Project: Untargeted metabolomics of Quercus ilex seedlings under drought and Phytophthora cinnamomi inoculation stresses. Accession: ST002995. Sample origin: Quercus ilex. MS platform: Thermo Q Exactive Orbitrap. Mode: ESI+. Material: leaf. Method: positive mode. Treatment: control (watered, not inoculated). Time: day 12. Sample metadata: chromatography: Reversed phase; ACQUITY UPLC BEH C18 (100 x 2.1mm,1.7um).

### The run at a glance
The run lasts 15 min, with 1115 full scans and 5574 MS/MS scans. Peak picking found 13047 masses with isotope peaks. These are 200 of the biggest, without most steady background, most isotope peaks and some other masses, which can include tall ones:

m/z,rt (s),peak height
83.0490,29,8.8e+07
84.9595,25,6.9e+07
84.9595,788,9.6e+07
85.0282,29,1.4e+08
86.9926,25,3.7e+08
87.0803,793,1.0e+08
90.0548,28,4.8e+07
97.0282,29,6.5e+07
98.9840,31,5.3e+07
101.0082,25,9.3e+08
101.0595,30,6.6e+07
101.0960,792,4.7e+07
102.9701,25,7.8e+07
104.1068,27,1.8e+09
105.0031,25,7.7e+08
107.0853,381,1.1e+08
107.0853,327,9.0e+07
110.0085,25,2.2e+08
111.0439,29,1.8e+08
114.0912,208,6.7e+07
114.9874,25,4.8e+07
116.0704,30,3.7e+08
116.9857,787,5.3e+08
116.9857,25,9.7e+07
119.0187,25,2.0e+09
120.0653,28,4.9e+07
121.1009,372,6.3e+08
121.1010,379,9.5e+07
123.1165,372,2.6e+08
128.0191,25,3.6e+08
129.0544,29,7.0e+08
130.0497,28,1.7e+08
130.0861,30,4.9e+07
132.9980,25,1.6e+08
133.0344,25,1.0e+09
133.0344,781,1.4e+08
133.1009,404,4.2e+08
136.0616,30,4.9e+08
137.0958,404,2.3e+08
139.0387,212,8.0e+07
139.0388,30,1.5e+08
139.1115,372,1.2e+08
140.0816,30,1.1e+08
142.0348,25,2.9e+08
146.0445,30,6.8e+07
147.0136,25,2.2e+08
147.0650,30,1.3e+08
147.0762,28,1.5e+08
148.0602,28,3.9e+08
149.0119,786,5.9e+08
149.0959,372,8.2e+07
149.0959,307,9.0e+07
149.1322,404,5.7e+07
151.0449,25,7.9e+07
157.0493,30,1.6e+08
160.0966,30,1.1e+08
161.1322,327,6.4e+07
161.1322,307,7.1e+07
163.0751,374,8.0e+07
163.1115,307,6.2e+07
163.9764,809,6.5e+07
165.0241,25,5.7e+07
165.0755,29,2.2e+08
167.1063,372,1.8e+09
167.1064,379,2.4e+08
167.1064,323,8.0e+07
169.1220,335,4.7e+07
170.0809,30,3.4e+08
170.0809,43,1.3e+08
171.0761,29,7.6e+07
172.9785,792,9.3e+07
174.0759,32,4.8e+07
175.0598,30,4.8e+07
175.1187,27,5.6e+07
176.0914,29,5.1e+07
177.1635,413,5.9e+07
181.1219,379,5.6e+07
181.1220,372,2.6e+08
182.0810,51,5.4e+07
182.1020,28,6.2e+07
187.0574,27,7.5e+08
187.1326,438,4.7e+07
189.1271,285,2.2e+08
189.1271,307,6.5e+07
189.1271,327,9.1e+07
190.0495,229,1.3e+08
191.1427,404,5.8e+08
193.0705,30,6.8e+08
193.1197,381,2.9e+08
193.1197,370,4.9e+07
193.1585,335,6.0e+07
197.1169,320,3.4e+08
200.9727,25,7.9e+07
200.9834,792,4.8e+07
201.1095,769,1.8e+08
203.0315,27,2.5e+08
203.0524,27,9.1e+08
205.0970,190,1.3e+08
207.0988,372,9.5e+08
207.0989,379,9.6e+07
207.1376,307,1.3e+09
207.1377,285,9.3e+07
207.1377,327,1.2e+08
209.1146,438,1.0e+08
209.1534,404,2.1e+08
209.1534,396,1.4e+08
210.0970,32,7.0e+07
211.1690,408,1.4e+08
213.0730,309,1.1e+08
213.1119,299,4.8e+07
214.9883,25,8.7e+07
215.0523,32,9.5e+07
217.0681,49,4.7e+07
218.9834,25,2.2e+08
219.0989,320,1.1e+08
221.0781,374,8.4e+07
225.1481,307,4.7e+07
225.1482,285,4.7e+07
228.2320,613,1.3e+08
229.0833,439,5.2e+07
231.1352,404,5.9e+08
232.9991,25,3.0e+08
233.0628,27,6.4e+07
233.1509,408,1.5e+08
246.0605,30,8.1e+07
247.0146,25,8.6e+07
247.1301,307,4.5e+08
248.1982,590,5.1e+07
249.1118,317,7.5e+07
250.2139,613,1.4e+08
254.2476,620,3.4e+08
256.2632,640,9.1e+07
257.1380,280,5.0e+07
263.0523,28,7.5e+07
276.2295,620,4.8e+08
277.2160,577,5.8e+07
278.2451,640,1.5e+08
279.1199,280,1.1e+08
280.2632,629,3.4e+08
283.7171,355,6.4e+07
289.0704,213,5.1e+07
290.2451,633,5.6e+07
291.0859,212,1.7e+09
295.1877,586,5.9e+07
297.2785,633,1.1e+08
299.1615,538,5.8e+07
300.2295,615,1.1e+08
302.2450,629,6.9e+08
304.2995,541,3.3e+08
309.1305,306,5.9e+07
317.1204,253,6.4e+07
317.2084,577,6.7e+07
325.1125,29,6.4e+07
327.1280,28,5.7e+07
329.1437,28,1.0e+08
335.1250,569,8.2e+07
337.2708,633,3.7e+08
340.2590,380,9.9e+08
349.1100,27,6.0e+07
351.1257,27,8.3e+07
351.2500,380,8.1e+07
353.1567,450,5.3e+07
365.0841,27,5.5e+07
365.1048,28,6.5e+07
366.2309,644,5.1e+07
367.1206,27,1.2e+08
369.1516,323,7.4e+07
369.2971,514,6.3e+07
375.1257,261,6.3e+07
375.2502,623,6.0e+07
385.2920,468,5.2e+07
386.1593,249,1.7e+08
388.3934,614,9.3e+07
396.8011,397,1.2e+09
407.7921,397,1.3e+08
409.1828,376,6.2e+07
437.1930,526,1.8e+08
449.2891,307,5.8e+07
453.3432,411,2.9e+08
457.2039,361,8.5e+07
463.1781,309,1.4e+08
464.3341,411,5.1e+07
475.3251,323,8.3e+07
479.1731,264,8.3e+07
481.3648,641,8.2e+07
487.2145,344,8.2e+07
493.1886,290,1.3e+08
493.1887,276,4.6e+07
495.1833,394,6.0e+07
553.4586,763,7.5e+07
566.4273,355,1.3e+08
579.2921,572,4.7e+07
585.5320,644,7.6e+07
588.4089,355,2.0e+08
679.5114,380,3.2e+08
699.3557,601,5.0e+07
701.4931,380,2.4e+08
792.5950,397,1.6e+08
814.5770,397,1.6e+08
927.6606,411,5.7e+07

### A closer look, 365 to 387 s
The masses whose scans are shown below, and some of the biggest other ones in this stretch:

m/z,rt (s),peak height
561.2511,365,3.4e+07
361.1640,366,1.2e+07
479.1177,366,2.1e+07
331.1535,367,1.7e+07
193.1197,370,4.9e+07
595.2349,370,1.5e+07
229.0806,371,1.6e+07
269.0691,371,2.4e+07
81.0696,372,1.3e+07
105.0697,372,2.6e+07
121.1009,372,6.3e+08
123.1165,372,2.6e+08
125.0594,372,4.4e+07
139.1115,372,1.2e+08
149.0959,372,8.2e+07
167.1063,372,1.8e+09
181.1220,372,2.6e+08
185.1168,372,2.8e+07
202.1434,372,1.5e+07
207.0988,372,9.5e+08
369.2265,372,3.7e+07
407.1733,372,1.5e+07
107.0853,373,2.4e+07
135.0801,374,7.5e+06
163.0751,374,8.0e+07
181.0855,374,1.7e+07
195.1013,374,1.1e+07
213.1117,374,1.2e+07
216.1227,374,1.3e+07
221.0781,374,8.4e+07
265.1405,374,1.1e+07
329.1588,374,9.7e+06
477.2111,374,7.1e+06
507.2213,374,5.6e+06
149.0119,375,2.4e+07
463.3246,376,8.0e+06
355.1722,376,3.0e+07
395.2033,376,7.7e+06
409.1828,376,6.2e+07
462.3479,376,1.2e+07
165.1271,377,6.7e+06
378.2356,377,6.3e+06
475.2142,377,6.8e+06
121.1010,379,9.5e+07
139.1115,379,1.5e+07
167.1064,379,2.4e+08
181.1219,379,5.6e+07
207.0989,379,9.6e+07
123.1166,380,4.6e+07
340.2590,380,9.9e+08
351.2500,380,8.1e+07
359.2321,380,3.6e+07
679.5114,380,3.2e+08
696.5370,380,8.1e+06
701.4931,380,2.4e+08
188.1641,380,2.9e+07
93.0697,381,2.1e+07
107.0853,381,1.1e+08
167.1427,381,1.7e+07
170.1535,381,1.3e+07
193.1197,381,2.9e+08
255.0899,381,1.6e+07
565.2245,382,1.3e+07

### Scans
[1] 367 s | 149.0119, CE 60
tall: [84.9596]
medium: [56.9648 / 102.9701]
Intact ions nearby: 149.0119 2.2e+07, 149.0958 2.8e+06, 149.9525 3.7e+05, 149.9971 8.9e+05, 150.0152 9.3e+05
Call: Reads as calcium adduct ion (CaC3H9O4+).

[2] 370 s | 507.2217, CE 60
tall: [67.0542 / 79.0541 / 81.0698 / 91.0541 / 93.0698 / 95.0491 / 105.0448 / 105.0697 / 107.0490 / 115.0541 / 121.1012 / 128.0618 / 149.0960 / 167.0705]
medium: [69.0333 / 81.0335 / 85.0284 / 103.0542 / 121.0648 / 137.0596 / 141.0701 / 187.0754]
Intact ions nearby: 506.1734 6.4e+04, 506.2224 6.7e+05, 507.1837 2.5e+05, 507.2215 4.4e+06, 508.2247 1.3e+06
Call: Ion formula probably C26H35O10+.
Peak formulas, by exact mass: m/z 187.0754 C12H11O2+ | m/z 167.0705 C9H11O3+ | m/z 149.0960 C10H13O+ | m/z 141.0701 C11H9+ | m/z 137.0596 C8H9O2+ | m/z 128.0618 C10H8+• | m/z 121.1012 C9H13+ | m/z 121.0648 C8H9O+ | m/z 115.0541 C9H7+ | m/z 107.0490 C7H7O+ | m/z 105.0697 C8H9+ | m/z 103.0542 C8H7+ | m/z 95.0491 C6H7O+ | m/z 93.0698 C7H9+ | m/z 91.0541 C7H7+ | m/z 85.0284 C4H5O2+ | m/z 81.0698 C6H9+ | m/z 81.0335 C5H5O+ | m/z 79.0541 C6H7+ | m/z 69.0333 C4H5O+ | m/z 67.0542 C5H7+

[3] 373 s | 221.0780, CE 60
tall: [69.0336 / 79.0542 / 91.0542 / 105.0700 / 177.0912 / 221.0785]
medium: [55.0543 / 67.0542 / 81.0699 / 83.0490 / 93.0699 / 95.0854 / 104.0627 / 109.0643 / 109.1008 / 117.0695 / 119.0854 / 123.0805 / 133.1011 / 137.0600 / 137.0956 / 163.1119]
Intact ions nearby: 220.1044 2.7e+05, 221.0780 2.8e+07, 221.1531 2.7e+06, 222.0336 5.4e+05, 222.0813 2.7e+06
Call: Ion C10H14NaO4+, likely [M+Na]+ of C10H14O4; structure open. Another ion of the same compound would help confirm this.
Peak formulas, by exact mass: m/z 221.0785 precursor | m/z 137.0956 C9H13O+ (CHNaO3 lost) | m/z 137.0600 C8H9O2+ (C2H5NaO2 lost) | m/z 123.0805 C8H11O+ (C2H3NaO3 lost) | m/z 119.0854 C9H11+ | m/z 117.0695 C9H9+ | m/z 109.1008 C8H13+ | m/z 109.0643 C7H9O+ | m/z 105.0700 C8H9+ | m/z 104.0627 C8H8+• | m/z 95.0854 C7H11+ | m/z 93.0699 C7H9+ | m/z 91.0542 C7H7+ | m/z 83.0490 C5H7O+ | m/z 81.0699 C6H9+ | m/z 79.0542 C6H7+ | m/z 69.0336 C4H5O+ | m/z 67.0542 C5H7+ | m/z 55.0543 C4H7+

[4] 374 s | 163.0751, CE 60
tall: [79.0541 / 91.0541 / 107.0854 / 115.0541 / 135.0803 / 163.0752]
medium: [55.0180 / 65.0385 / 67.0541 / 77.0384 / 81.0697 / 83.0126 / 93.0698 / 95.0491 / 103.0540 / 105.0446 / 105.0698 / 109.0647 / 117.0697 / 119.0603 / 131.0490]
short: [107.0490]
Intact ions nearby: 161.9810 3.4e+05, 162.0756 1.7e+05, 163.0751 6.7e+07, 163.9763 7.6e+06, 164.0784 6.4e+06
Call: Composition C10H11O2+; not identified further.
Peak formulas, by exact mass: m/z 163.0752 precursor | m/z 135.0803 C9H11O+ (CO lost) | m/z 131.0490 C9H7O+ (CH4O lost) | m/z 117.0697 C9H9+ (CH2O2 lost) | m/z 115.0541 C9H7+ (CH4O2 lost) | m/z 109.0647 C7H9O+ (C3H2O lost) | m/z 107.0854 C8H11+ (C2O2 lost) | m/z 107.0490 C7H7O+ (C3H4O lost) | m/z 105.0698 C8H9+ (C2H2O2 lost) | m/z 103.0540 C8H7+ (C2H4O2 lost) | m/z 95.0491 C6H7O+ (C4H4O lost) | m/z 93.0698 C7H9+ (C3H2O2 lost) | m/z 91.0541 C7H7+ (C3H4O2 lost) | m/z 83.0126 C4H3O2+ (C6H8 lost) | m/z 81.0697 C6H9+ (C4H2O2 lost) | m/z 79.0541 C6H7+ (C4H4O2 lost) | m/z 77.0384 C6H5+ (C4H6O2 lost) | m/z 67.0541 C5H7+ (C5H4O2 lost) | m/z 65.0385 C5H5+ (C5H6O2 lost) | m/z 55.0180 C3H3O+

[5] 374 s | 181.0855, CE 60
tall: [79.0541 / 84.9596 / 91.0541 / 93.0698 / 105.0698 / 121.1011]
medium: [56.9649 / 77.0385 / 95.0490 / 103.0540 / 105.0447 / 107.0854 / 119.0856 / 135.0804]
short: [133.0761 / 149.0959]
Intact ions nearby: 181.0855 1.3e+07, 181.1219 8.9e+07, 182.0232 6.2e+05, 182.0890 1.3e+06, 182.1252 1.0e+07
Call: Comes out with scan 3, and the two masses fit one molecule, C10H14O4, as [M+Na]+ there and [M+H-H2O]+ here. So this ion is probably C10H13O3+.
Peak formulas, by exact mass: m/z 135.0804 C9H11O+ (CH2O2 lost) | m/z 119.0856 C9H11+ (CH2O3 lost) | m/z 107.0854 C8H11+ (C2H2O3 lost) | m/z 105.0698 C8H9+ (C2H4O3 lost) | m/z 103.0540 C8H7+ (C2H6O3 lost) | m/z 95.0490 C6H7O+ (C4H6O2 lost) | m/z 93.0698 C7H9+ (C3H4O3 lost) | m/z 91.0541 C7H7+ (C3H6O3 lost) | m/z 79.0541 C6H7+ | m/z 77.0385 C6H5+

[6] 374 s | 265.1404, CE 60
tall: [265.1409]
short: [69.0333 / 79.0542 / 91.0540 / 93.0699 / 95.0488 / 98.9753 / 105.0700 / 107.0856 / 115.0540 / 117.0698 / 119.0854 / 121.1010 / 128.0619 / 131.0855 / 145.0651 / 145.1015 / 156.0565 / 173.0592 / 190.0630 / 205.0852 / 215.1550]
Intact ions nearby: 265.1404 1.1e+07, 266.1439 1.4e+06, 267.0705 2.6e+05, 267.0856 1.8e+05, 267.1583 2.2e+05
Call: Low-mass fragments fit 121.1010 C9H13+, 107.0856 C8H11+, 95.0488 C6H7O+, 93.0699 C7H9+, 79.0542 C6H7+, 69.0333 C4H5O+. Ranked ion formulas (unconfirmed): C13H22NaO4+ 0.13. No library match.

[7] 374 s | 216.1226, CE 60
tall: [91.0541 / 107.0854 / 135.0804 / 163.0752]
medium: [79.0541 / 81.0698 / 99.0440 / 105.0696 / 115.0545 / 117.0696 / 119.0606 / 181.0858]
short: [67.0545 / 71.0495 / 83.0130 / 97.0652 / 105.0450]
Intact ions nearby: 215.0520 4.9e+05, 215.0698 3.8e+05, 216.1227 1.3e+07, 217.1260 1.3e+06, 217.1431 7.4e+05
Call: Appears at about the same time as scan 3, and the two masses fit one molecule, C10H14O4, as [M+Na]+ there and [M+NH4]+ here. That would make the ion C10H18NO4+.
Peak formulas, by exact mass: m/z 181.0858 C10H13O3+ (H2O + NH3 lost) | m/z 163.0752 C10H11O2+ (2 H2O + NH3 lost) | m/z 135.0804 C9H11O+ | m/z 117.0696 C9H9+ | m/z 115.0545 C9H7+ | m/z 107.0854 C8H11+ | m/z 105.0696 C8H9+ | m/z 99.0440 C5H7O2+ | m/z 97.0652 C6H9O+ | m/z 91.0541 C7H7+ | m/z 83.0130 C4H3O2+ | m/z 81.0698 C6H9+ | m/z 79.0541 C6H7+ | m/z 71.0495 C4H7O+ | m/z 67.0545 C5H7+

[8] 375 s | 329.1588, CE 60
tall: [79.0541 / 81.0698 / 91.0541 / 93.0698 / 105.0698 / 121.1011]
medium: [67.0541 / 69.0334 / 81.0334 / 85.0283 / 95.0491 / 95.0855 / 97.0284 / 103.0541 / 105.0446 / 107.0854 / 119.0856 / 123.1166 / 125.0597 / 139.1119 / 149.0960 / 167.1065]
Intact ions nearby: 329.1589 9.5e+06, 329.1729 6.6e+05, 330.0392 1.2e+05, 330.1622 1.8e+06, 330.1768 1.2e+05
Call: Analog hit: [(2S,3R,4S,5S,6R)-3,4,5-trihydroxy-6-(hydroxymethyl)oxan-2-yl] (2E,6E)-8-hydroxy-2,6-dimethylocta-2,6-dienoate | CC(=CCO)CCC=C(C)C(=O)OC1OC(CO)C(O)C(O)C1O | [M+H]+ | delta -18.0106 | -H2O. Ion formula C16H25O7+. The scaffold is a hypothesis.
Peak formulas, by exact mass: m/z 167.1065 C10H15O2+ | m/z 149.0960 C10H13O+ | m/z 139.1119 C9H15O+ | m/z 125.0597 C7H9O2+ | m/z 121.1011 C9H13+ | m/z 119.0856 C9H11+ | m/z 107.0854 C8H11+ | m/z 105.0698 C8H9+ | m/z 97.0284 C5H5O2+ | m/z 95.0855 C7H11+ | m/z 95.0491 C6H7O+ | m/z 93.0698 C7H9+ | m/z 91.0541 C7H7+ | m/z 85.0283 C4H5O2+ | m/z 81.0698 C6H9+ | m/z 81.0334 C5H5O+ | m/z 79.0541 C6H7+

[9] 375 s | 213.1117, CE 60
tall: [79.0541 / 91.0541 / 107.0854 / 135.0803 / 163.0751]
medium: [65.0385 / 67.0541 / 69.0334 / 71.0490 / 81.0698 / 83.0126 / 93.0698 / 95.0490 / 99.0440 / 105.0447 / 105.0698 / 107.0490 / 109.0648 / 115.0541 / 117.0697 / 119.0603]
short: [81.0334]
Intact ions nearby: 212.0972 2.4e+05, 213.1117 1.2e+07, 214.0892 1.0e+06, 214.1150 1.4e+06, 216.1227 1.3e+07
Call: Ion C11H17O4+, likely [M+H]+ of C11H16O4; structure open.
Peak formulas, by exact mass: m/z 163.0751 C10H11O2+ | m/z 135.0803 C9H11O+ (C2H6O3 lost) | m/z 117.0697 C9H9+ | m/z 115.0541 C9H7+ | m/z 109.0648 C7H9O+ | m/z 107.0854 C8H11+ | m/z 107.0490 C7H7O+ | m/z 105.0698 C8H9+ | m/z 99.0440 C5H7O2+ | m/z 95.0490 C6H7O+ | m/z 93.0698 C7H9+ | m/z 91.0541 C7H7+ | m/z 83.0126 C4H3O2+ | m/z 81.0698 C6H9+ | m/z 81.0334 C5H5O+ | m/z 79.0541 C6H7+ | m/z 71.0490 C4H7O+ | m/z 69.0334 C4H5O+ | m/z 67.0541 C5H7+ | m/z 65.0385 C5H5+

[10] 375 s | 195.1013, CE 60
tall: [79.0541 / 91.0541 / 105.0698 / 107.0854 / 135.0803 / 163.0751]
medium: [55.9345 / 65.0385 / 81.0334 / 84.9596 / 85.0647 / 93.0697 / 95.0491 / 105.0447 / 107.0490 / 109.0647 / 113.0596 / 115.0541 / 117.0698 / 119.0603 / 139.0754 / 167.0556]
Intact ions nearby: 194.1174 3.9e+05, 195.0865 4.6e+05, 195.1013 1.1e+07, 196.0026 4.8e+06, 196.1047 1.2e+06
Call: Appears at about the same time as scan 9, and together they fit one molecule, C11H16O4, as [M+H]+ there and [M+H-H2O]+ here. So this ion is probably C11H15O3+.
Peak formulas, by exact mass: m/z 163.0751 C10H11O2+ (CH4O lost) | m/z 139.0754 C8H11O2+ (C3H4O lost) | m/z 135.0803 C9H11O+ (C2H4O2 lost) | m/z 117.0698 C9H9+ (C2H6O3 lost) | m/z 115.0541 C9H7+ | m/z 113.0596 C6H9O2+ (C5H6O lost) | m/z 109.0647 C7H9O+ (C4H6O2 lost) | m/z 107.0854 C8H11+ (C3H4O3 lost) | m/z 107.0490 C7H7O+ (C4H8O2 lost) | m/z 105.0698 C8H9+ (C3H6O3 lost) | m/z 95.0491 C6H7O+ | m/z 93.0697 C7H9+ | m/z 91.0541 C7H7+ | m/z 85.0647 C5H9O+ | m/z 81.0334 C5H5O+ | m/z 79.0541 C6H7+ | m/z 65.0385 C5H5+

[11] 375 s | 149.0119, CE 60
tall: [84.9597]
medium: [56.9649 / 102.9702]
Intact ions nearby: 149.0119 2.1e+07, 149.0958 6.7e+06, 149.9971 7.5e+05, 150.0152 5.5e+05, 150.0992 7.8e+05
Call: Reads as calcium adduct ion (CaC3H9O4+).

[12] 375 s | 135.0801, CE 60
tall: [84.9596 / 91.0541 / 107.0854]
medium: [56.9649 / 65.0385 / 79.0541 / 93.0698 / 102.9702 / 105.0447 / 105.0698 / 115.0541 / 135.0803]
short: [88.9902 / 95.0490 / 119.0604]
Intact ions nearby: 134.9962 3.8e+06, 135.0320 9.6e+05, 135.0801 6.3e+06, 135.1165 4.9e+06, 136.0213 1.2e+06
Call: Composition C9H11O+; not identified further. May be an in-source fragment. Some main peaks are unassigned, so the spectrum may be mixed. The spectrum may be mixed.

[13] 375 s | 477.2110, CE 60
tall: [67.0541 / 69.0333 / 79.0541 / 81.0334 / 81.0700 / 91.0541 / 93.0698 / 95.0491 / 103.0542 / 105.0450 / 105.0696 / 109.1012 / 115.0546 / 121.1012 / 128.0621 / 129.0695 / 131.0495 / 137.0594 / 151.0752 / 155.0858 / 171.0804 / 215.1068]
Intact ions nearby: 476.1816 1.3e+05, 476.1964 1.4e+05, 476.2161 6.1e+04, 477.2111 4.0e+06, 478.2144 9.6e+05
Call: Ion formula probably C25H33O9+.
Peak formulas, by exact mass: m/z 215.1068 C14H15O2+ | m/z 171.0804 C12H11O+ | m/z 155.0858 C12H11+ | m/z 151.0752 C9H11O2+ | m/z 137.0594 C8H9O2+ | m/z 131.0495 C9H7O+ | m/z 129.0695 C10H9+ | m/z 128.0621 C10H8+• | m/z 121.1012 C9H13+ | m/z 115.0546 C9H7+ | m/z 109.1012 C8H13+ | m/z 105.0696 C8H9+ | m/z 103.0542 C8H7+ | m/z 95.0491 C6H7O+ | m/z 93.0698 C7H9+ | m/z 91.0541 C7H7+ | m/z 81.0700 C6H9+ | m/z 81.0334 C5H5O+ | m/z 79.0541 C6H7+ | m/z 69.0333 C4H5O+ | m/z 67.0541 C5H7+

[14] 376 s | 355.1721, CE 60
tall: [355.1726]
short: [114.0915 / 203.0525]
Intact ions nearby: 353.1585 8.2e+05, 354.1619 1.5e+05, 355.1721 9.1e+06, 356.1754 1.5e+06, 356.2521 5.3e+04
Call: Ion C16H28NaO7+, likely [M+Na]+ of C16H28O7; structure open. Likely class: Prenol lipids. Another ion of the same compound would help confirm this.
Peak formulas, by exact mass: m/z 355.1726 precursor | m/z 203.0525 C6H12NaO6+

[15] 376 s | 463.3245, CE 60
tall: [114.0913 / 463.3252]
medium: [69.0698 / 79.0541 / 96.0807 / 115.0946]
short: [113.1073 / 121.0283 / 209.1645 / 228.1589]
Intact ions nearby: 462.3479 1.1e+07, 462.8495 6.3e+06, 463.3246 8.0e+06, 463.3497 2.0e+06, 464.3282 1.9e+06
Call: Low-mass fragments fit 114.0913 C6H12NO+, 113.1073 C6H13N2+, 96.0807 C6H10N+, 79.0541 C6H7+, 69.0698 C5H9+. No confident formula. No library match.

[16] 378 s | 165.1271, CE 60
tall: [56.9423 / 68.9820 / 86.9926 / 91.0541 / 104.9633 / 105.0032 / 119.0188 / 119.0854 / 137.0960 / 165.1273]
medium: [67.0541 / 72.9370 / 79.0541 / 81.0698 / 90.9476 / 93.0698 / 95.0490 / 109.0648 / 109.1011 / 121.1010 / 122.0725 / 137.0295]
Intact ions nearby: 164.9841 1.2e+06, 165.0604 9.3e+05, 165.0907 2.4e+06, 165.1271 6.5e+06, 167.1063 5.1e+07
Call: Composition C11H17O+; not identified further. May be an in-source fragment.
Peak formulas, by exact mass: m/z 165.1273 precursor | m/z 137.0960 C9H13O+ (C2H4 lost) | m/z 122.0725 C8H10O+• | m/z 121.1010 C9H13+ (C2H4O lost) | m/z 119.0854 C9H11+ (C2H6O lost) | m/z 109.1011 C8H13+ (C3H4O lost) | m/z 109.0648 C7H9O+ (C4H8 lost) | m/z 95.0490 C6H7O+ (C5H10 lost) | m/z 93.0698 C7H9+ (C4H8O lost) | m/z 91.0541 C7H7+ (C4H10O lost) | m/z 81.0698 C6H9+ (C5H8O lost) | m/z 79.0541 C6H7+ (C5H10O lost) | m/z 67.0541 C5H7+ (C6H10O lost)

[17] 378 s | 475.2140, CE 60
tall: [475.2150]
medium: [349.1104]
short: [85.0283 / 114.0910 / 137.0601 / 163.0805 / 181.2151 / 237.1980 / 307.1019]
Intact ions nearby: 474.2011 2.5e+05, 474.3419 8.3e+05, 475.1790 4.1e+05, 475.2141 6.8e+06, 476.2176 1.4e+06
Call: Low-mass fragments fit 114.0910 C6H12NO+, 85.0283 C4H5O2+. No confident formula. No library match.

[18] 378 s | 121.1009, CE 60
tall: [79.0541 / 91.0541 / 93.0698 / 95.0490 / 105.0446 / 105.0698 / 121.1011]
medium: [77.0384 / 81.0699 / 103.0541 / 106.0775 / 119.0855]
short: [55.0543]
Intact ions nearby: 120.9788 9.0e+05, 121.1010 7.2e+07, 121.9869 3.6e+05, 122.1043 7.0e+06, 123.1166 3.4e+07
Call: Composition C9H13+; not identified further.
Peak formulas, by exact mass: m/z 121.1011 precursor | m/z 105.0698 C8H9+ (CH4 lost) | m/z 93.0698 C7H9+ (C2H4 lost) | m/z 91.0541 C7H7+ (C2H6 lost) | m/z 81.0699 C6H9+ (C3H4 lost) | m/z 79.0541 C6H7+ (C3H6 lost) | m/z 77.0384 C6H5+ (C3H8 lost) | m/z 55.0543 C4H7+ (C5H6 lost)
Ranked candidates for C9H14O [M+H-H2O]+: 2-methylocta-3,5,7-trien-2-ol, C=CC=CC=CC(C)(C)O: 5% | nona-3,5,7-trien-2-ol, CC=CC=CC=CC(C)O: 5% | 2,6-dimethylhept-5-en-3-yn-2-ol, CC(C)=CC#CC(C)(C)O: 4% | none of these: 86%

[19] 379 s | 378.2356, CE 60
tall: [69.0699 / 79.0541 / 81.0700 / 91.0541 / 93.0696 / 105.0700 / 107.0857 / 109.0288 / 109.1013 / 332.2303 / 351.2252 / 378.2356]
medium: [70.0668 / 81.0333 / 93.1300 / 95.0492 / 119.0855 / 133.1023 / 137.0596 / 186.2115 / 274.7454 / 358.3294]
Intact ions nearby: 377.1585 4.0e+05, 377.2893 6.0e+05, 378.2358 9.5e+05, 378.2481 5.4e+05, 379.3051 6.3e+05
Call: Neutral losses: HCN to 351.2252, CH2O2 to 332.2303. Low-mass fragments fit 137.0596 C8H9O2+, 119.0855 C9H11+, 109.1013 C8H13+, 107.0857 C8H11+, 105.0700 C8H9+, 95.0492 C6H7O+, 93.0696 C7H9+, 91.0541 C7H7+, 81.0700 C6H9+, 81.0333 C5H5O+, 79.0541 C6H7+, 69.0699 C5H9+. Ranked ion formulas (unconfirmed): C18H33N3NaO4+ 0.12. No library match.

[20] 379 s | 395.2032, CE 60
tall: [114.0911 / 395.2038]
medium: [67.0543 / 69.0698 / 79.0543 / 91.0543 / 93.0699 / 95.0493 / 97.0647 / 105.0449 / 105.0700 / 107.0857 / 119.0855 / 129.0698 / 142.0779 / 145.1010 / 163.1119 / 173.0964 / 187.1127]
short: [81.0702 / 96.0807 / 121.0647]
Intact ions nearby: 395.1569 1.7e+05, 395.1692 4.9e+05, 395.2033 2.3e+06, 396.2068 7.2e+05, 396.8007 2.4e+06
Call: Composition C19H32NaO7+; not identified further. Another ion of the same compound would help confirm this.
Peak formulas, by exact mass: m/z 395.2038 precursor | m/z 173.0964 C12H13O+ | m/z 163.1119 C11H15O+ | m/z 145.1010 C11H13+ | m/z 142.0779 C11H10+• | m/z 129.0698 C10H9+ | m/z 121.0647 C8H9O+ | m/z 119.0855 C9H11+ | m/z 107.0857 C8H11+ | m/z 105.0700 C8H9+ | m/z 97.0647 C6H9O+ | m/z 95.0493 C6H7O+ | m/z 93.0699 C7H9+ | m/z 91.0543 C7H7+ | m/z 81.0702 C6H9+ | m/z 79.0543 C6H7+ | m/z 69.0698 C5H9+ | m/z 67.0543 C5H7+

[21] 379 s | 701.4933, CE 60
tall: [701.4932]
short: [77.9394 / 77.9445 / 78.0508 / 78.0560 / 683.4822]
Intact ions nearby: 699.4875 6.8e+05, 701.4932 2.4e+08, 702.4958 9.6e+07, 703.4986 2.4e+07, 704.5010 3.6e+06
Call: Ion formula probably C36H66N6NaO6+. Another ion of the same compound would help confirm this.

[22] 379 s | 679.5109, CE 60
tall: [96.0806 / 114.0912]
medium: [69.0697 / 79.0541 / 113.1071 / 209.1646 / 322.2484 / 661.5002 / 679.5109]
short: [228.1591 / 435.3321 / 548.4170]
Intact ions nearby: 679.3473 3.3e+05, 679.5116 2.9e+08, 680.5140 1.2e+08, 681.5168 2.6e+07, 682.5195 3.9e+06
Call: Comes out with scan 21, and the two masses fit one molecule, C36H66N6O6, as [M+Na]+ there and [M+H]+ here. Likely O=C1CCCCCNC(=O)CCCCCNC(=O)CCCCCNC(=O)CCCCCNC(=O)CCCCCNC(=O)CCCCCN1 (C36H66N6O6, [M+H]+).
Peak formulas, by exact mass: m/z 679.5109 precursor | m/z 661.5002 C36H65N6O5+ (H2O lost) | m/z 548.4170 C30H54N5O4+ | m/z 435.3321 C24H43N4O3+ | m/z 322.2484 C18H32N3O2+ | m/z 228.1591 C12H22NO3+ | m/z 209.1646 C12H21N2O+ | m/z 114.0912 C6H12NO+ | m/z 113.1071 C6H13N2+ | m/z 96.0806 C6H10N+ | m/z 79.0541 C6H7+ | m/z 69.0697 C5H9+
Ranked candidates for C36H66N6O6 [M+H]+: O=C1CCCCCNC(=O)CCCCCNC(=O)CCCCCNC(=O)CCCCCNC(=O)CCCCCNC(=O)CCCCCN1: 73% | none of these: 27%

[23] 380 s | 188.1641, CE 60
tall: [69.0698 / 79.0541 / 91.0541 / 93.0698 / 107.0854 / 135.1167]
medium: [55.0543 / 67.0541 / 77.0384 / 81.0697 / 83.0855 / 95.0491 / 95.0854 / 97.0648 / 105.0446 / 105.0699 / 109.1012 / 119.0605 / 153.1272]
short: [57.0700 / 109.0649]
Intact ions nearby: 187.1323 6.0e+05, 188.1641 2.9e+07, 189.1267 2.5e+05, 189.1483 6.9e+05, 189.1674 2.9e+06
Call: Ion C10H22NO2+, likely [M+NH4]+ of C10H18O2; structure open.
Peak formulas, by exact mass: m/z 153.1272 C10H17O+ (H2O + NH3 lost) | m/z 135.1167 C10H15+ (2 H2O + NH3 lost) | m/z 109.1012 C8H13+ | m/z 107.0854 C8H11+ | m/z 97.0648 C6H9O+ | m/z 95.0854 C7H11+ | m/z 95.0491 C6H7O+ | m/z 93.0698 C7H9+ | m/z 91.0541 C7H7+ | m/z 83.0855 C6H11+ | m/z 81.0697 C6H9+ | m/z 79.0541 C6H7+ | m/z 77.0384 C6H5+ | m/z 69.0698 C5H9+ | m/z 67.0541 C5H7+ | m/z 57.0700 C4H9+ | m/z 55.0543 C4H7+
Ranked candidates for C10H18O2 [M+NH4]+: 2-exo-hydroxy-1,8-cineole, CC1(C)OC2(C)CCC1CC2O: 11% | Sobrerol, CC1=CCC(C(C)(C)O)CC1O: 11% | none of these: 78%

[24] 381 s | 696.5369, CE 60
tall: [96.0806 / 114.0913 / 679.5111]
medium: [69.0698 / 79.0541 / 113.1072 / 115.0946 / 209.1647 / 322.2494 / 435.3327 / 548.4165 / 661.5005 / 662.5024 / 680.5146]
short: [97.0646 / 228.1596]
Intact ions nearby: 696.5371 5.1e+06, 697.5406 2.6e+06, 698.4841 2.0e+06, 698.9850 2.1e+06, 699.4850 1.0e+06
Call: Elutes with scan 22, and together they fit one molecule, C36H66N6O6, as [M+H]+ there and [M+NH4]+ here. [M+NH4]+ of C36H66N6O6; best candidate, uncertain: O=C1CCCCCNC(=O)CCCCCNC(=O)CCCCCNC(=O)CCCCCNC(=O)CCCCCNC(=O)CCCCCN1.
Peak formulas, by exact mass: m/z 679.5111 C36H67N6O6+ (NH3 lost) | m/z 661.5005 C36H65N6O5+ (H2O + NH3 lost) | m/z 548.4165 C30H54N5O4+ | m/z 435.3327 C24H43N4O3+ | m/z 322.2494 C18H32N3O2+ | m/z 228.1596 C12H22NO3+ | m/z 209.1647 C12H21N2O+ | m/z 114.0913 C6H12NO+ | m/z 113.1072 C6H13N2+ | m/z 97.0646 C6H9O+ | m/z 96.0806 C6H10N+ | m/z 79.0541 C6H7+ | m/z 69.0698 C5H9+
Ranked candidates for C36H66N6O6 [M+NH4]+: O=C1CCCCCNC(=O)CCCCCNC(=O)CCCCCNC(=O)CCCCCNC(=O)CCCCCNC(=O)CCCCCN1: 57% | none of these: 43%

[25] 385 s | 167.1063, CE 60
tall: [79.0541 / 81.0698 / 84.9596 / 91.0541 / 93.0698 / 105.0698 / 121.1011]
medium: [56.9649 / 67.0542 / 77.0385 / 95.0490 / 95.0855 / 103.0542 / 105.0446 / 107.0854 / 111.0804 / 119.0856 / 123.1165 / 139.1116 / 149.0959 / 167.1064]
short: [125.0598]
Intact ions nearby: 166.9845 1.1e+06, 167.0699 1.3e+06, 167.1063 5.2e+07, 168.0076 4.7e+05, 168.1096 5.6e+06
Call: Ion C10H15O2+, likely [M+H]+ of C10H14O2; structure open.
Peak formulas, by exact mass: m/z 167.1064 precursor | m/z 149.0959 C10H13O+ (H2O lost) | m/z 139.1116 C9H15O+ (CO lost) | m/z 125.0598 C7H9O2+ (C3H6 lost) | m/z 123.1165 C9H15+ (CO2 lost) | m/z 121.1011 C9H13+ (CH2O2 lost) | m/z 119.0856 C9H11+ (CH4O2 lost) | m/z 111.0804 C7H11O+ (C3H4O lost) | m/z 107.0854 C8H11+ (C2H4O2 lost) | m/z 105.0698 C8H9+ (C2H6O2 lost) | m/z 103.0542 C8H7+ | m/z 95.0855 C7H11+ (C3H4O2 lost) | m/z 95.0490 C6H7O+ (C4H8O lost) | m/z 93.0698 C7H9+ (C3H6O2 lost) | m/z 91.0541 C7H7+ (C3H8O2 lost) | m/z 81.0698 C6H9+ (C4H6O2 lost) | m/z 79.0541 C6H7+ (C4H8O2 lost) | m/z 77.0385 C6H5+ (C4H10O2 lost) | m/z 67.0542 C5H7+

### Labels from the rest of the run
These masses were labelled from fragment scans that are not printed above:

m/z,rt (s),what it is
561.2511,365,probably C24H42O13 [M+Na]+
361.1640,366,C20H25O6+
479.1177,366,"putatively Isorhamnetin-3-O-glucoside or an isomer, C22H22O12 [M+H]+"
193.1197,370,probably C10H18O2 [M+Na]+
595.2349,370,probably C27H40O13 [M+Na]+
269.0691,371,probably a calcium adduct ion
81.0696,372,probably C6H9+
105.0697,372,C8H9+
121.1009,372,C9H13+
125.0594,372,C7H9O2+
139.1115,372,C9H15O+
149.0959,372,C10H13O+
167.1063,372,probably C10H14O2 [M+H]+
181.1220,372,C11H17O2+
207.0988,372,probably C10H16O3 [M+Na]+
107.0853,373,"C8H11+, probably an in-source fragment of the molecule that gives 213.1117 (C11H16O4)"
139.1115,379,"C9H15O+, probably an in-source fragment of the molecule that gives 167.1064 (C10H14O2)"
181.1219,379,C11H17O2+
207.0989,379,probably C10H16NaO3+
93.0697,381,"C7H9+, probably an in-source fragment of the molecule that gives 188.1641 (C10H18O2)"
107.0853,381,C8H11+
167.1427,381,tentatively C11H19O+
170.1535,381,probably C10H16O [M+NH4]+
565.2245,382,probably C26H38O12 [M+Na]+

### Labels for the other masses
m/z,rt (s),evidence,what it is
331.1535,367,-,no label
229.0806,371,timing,probably [M+2Na-H]+ of the molecule that gives 207.0988 (C10H16O3)
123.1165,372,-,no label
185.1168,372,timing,probably [M+H]+ of the molecule that gives 207.0988 (C10H16O3)
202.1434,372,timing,probably [M+NH4]+ of the molecule that gives 207.0988 (C10H16O3)
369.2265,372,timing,probably [2M+H]+ of the molecule that gives 207.0988 (C10H16O3)
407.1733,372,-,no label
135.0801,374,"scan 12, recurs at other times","probably C9H11O+ (the spectrum may be mixed) (perhaps background, or a peak's tail)"
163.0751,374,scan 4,C10H11O2+
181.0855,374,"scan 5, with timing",probably [M+H-H2O]+ of the molecule that gives 221.0781 (C10H14O4)
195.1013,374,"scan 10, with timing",probably [M+H-H2O]+ of the molecule that gives 213.1117 (C11H16O4)
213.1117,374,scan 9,probably C11H16O4 [M+H]+
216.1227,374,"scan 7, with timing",probably [M+NH4]+ of the molecule that gives 221.0781 (C10H14O4)
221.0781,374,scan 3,probably C10H14O4 [M+Na]+
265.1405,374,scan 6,no label
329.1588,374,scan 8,C16H25O7+
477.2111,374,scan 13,tentatively C25H33O9+
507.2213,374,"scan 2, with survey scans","probably an isotope peak of 505.2245, and not the ion that its scan alone suggests"
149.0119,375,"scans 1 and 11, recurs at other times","probably a calcium adduct ion (perhaps background, or a peak's tail)"
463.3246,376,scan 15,no label
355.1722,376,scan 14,probably C16H28O7 [M+Na]+
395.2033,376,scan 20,probably C19H32NaO7+
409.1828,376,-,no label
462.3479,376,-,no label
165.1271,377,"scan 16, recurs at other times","probably C11H17O+ (perhaps background, or a peak's tail)"
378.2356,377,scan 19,no label
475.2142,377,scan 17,no label
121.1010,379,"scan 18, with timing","C9H13+, probably an in-source fragment of the molecule that gives 167.1064 (C10H14O2)"
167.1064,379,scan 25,probably C10H14O2 [M+H]+
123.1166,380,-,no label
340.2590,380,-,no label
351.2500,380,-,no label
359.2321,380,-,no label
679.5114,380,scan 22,"likely O=C1CCCCCNC(=O)CCCCCNC(=O)CCCCCNC(=O)CCCCCNC(=O)CCCCCNC(=O)CCCCCN1, C36H66N6O6 [M+H]+, usually a lab contaminant"
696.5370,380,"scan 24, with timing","probably [M+NH4]+ of the molecule that gives 679.5114 (C36H66N6O6), usually a lab contaminant"
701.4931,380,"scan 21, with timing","probably [M+Na]+ of the molecule that gives 679.5114 (C36H66N6O6), usually a lab contaminant"
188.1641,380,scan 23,probably C10H18O2 [M+NH4]+
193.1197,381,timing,probably [M+Na]+ of the molecule that gives 188.1641 (C10H18O2)
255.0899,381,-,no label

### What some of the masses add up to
- At 372 s, 5 masses probably come from one molecule, C10H16O3: 207.0988 [M+Na]+, 185.1168 [M+H]+, 202.1434 [M+NH4]+, 229.0806 [M+2Na-H]+ and 369.2265 [2M+H]+.
- At 374 s, 3 masses probably come from one molecule, C10H14O4: 221.0781 [M+Na]+, 216.1227 [M+NH4]+ and 181.0855 [M+H-H2O]+.
- At 374 s, 3 masses probably come from one molecule, C11H16O4: 213.1117 [M+H]+, 195.1013 [M+H-H2O]+ and 107.0853 fragment.
- At 379 s, 3 masses probably come from one molecule, C10H14O2: 167.1064 [M+H]+, 121.1010 fragment and 139.1115 fragment.
- At 380 s, 3 masses probably come from one molecule, likely O=C1CCCCCNC(=O)CCCCCNC(=O)CCCCCNC(=O)CCCCCNC(=O)CCCCCNC(=O)CCCCCN1 (C36H66N6O6), usually a lab contaminant: 679.5114 [M+H]+, 701.4931 [M+Na]+ and 696.5370 [M+NH4]+.
- At 380 s, 3 masses probably come from one molecule, C10H18O2: 188.1641 [M+NH4]+, 193.1197 [M+Na]+ and 93.0697 fragment.